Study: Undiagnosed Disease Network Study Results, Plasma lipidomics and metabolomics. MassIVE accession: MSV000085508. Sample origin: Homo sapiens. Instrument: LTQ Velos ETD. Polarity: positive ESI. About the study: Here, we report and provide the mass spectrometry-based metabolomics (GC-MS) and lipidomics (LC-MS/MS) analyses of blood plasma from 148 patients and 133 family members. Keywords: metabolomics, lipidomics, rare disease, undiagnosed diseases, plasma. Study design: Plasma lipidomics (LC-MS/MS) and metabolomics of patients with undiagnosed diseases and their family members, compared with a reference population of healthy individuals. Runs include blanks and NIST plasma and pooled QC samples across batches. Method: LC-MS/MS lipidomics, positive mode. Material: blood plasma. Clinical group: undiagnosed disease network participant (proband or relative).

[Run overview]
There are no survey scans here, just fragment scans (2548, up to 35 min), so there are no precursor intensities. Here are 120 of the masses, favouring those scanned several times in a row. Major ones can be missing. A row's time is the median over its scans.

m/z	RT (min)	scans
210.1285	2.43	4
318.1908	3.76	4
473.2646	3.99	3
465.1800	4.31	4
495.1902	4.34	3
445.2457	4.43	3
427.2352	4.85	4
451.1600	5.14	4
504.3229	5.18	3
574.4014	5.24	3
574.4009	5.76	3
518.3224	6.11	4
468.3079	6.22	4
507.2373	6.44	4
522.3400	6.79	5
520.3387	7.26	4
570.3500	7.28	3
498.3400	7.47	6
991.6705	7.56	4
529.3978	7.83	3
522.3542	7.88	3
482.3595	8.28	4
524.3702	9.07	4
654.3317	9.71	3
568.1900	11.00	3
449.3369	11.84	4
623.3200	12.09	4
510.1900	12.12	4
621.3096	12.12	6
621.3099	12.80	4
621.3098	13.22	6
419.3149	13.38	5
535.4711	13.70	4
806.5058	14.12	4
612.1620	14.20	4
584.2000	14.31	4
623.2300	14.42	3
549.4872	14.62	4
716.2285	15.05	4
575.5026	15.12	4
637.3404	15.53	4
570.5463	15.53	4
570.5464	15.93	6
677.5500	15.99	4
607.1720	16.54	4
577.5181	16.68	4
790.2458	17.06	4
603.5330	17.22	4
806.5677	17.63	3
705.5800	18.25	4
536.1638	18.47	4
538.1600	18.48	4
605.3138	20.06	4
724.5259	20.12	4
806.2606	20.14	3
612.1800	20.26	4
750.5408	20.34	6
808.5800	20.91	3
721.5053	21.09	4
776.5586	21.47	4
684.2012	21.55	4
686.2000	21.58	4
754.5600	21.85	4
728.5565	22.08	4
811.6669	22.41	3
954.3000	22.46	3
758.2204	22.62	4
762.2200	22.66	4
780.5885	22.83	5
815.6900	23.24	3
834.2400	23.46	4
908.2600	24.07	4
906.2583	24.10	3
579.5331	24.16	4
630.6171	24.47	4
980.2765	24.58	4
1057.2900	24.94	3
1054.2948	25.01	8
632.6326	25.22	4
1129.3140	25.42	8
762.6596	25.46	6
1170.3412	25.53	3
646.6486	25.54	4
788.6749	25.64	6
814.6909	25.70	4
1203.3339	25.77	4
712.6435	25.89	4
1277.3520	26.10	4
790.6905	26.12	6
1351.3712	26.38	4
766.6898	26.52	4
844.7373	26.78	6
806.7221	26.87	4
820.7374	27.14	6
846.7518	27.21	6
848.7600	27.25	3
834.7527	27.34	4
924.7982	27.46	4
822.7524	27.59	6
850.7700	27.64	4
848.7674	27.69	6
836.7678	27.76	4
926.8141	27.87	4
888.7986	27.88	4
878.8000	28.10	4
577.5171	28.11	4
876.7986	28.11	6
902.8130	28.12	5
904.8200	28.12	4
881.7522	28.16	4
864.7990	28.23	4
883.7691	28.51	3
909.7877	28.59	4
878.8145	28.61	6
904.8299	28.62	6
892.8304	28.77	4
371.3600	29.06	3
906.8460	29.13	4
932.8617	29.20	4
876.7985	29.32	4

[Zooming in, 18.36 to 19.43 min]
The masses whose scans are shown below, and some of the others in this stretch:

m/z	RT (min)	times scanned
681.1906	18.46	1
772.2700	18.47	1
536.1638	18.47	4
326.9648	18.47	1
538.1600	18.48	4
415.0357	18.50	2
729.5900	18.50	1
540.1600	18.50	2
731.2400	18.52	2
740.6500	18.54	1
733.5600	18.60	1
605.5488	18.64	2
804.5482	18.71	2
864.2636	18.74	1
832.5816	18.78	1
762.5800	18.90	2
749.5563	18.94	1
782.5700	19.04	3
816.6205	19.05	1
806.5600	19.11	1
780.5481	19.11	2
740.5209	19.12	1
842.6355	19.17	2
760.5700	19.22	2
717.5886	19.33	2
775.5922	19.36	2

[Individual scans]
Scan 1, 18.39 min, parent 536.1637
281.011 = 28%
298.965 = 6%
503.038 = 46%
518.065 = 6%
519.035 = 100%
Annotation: Likely siloxane background ion. A better scan would help confirm this.

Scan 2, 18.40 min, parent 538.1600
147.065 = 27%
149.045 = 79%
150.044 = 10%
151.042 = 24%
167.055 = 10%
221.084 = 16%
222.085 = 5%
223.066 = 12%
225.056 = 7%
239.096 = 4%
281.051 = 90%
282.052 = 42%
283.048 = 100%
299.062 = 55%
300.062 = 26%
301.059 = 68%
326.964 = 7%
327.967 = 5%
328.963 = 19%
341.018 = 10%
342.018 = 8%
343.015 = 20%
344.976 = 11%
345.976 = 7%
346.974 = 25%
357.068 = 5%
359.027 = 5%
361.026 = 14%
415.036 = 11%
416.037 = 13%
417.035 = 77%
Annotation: By mass alone: 149.045 C5H9O5+, 147.065 C6H11O4+. No confident formula. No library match.

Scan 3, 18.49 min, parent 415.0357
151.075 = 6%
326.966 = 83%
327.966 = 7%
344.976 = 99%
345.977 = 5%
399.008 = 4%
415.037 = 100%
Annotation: Likely inorganic or metal-containing ion.

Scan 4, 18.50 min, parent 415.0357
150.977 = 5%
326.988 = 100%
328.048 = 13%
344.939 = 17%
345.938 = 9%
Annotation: Likely inorganic or metal-containing ion. A better scan would help confirm this.

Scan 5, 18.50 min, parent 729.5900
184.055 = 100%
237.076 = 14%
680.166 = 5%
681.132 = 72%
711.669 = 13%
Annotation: Best ion formula, uncertain: C41H82N2O6P+. A better scan would help confirm this. Much of the strong signal is not assigned to this ion.

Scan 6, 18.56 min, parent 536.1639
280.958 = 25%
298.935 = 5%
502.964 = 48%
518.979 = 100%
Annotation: Likely siloxane background ion. A better scan would help confirm this.

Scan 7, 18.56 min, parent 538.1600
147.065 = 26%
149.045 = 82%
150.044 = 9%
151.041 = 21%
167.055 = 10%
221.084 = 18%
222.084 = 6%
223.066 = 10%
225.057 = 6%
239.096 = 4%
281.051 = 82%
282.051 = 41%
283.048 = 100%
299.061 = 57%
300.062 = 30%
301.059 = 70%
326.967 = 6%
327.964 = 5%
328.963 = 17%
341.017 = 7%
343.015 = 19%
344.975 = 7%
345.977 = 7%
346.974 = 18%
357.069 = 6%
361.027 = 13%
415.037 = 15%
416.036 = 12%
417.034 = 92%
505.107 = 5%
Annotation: By mass alone: 149.045 C5H9O5+, 147.065 C6H11O4+. No confident formula. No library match.

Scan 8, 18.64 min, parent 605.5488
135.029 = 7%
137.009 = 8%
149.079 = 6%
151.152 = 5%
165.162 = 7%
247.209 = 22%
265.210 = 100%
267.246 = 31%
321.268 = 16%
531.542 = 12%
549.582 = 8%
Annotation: The ion is C39H73O4+. A better scan would help confirm this. Much of the strong signal is not assigned to this ion.

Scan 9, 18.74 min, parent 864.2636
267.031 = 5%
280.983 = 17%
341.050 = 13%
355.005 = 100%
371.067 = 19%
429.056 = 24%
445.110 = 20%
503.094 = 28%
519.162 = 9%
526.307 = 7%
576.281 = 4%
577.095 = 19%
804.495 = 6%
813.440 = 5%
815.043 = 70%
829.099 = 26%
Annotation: Likely siloxane background ion. A better scan would help confirm this.

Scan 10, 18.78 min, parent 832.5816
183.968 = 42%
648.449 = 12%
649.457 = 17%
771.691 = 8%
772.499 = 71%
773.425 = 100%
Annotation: Best ion formula, uncertain: C48H83NO8P+. A better scan would help confirm this. Much of the strong signal is not assigned to this ion.

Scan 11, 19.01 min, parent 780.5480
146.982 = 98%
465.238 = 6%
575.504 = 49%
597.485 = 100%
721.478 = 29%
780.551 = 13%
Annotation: Likely formula C42H80NO8P ([M+Na]+, ion C42H80NNaO8P+). Class: Glycerophospholipids.
Annotated peaks:
  m/z 146.982 C2H5NaO4P+
  m/z 465.238 C23H39NaO6P+
  m/z 575.504 C37H67O4+
  m/z 721.478 C39H71NaO8P+
  m/z 780.551 precursor

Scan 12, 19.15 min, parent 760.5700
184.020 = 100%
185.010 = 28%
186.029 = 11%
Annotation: Best ion formula, uncertain: C45H78NO8+.

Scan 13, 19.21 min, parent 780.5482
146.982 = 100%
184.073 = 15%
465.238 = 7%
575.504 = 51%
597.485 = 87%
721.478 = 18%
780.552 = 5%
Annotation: Likely formula C42H80NO8P ([M+Na]+, ion C42H80NNaO8P+). Class: Glycerophospholipids.
Annotated peaks:
  m/z 146.982 C2H5NaO4P+
  m/z 465.238 C23H39NaO6P+
  m/z 575.504 C37H67O4+
  m/z 721.478 C39H71NaO8P+
  m/z 780.552 precursor

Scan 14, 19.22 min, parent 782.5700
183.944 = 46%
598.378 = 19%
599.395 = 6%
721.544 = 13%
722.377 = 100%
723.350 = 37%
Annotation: Best ion formula, uncertain: C44H81NO8P+. A better scan would help confirm this. Much of the strong signal is not assigned to this ion.

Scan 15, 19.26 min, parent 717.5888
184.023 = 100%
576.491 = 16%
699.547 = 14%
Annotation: Best ion formula, uncertain: C40H82N2O6P+. A better scan would help confirm this.

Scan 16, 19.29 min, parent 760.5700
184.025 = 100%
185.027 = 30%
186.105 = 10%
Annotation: Best ion formula, uncertain: C45H78NO8+.
Annotated peaks:
  m/z 184.025 C7H6NO5+

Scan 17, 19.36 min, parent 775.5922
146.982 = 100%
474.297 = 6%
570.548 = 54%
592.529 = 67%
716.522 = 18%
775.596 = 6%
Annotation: Best ion formula, uncertain: C42H84N2O8P+. A better scan would help confirm this.
Annotated peaks:
  m/z 474.297 C24H45NO6P+
  m/z 592.529 C37H70NO4+
  m/z 716.522 C39H75NO8P+
  m/z 775.596 precursor

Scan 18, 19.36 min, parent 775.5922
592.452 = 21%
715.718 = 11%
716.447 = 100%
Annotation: Best ion formula, uncertain: C42H84N2O8P+. A better scan would help confirm this. Much of the strong signal is not assigned to this ion.

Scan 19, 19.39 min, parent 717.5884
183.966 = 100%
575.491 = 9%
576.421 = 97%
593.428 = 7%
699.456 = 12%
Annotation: Best ion formula, uncertain: C40H82N2O6P+. A better scan would help confirm this.

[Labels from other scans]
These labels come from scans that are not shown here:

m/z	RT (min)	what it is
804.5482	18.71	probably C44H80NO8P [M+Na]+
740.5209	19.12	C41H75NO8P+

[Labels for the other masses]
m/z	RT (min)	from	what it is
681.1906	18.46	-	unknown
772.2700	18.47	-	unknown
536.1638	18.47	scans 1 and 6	probably a siloxane background ion
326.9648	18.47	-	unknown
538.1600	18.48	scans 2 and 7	unknown
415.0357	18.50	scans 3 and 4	probably an inorganic or metal-containing ion
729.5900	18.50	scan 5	tentatively C41H82N2O6P+ (the spectrum may be mixed)
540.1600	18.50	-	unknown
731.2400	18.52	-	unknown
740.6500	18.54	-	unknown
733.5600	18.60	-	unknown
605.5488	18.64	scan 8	probably C39H73O4+ (the spectrum may be mixed)
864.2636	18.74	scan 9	probably a siloxane background ion
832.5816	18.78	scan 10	tentatively C48H83NO8P+ (the spectrum may be mixed)
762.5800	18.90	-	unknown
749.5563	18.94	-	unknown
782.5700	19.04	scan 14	tentatively C44H81NO8P+ (the spectrum may be mixed)
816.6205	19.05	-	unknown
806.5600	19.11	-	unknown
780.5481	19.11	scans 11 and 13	probably C42H80NO8P [M+Na]+
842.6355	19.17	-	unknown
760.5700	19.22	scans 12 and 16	tentatively C45H78NO8+
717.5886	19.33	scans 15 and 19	tentatively C40H82N2O6P+
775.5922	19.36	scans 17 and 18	tentatively C42H84N2O8P+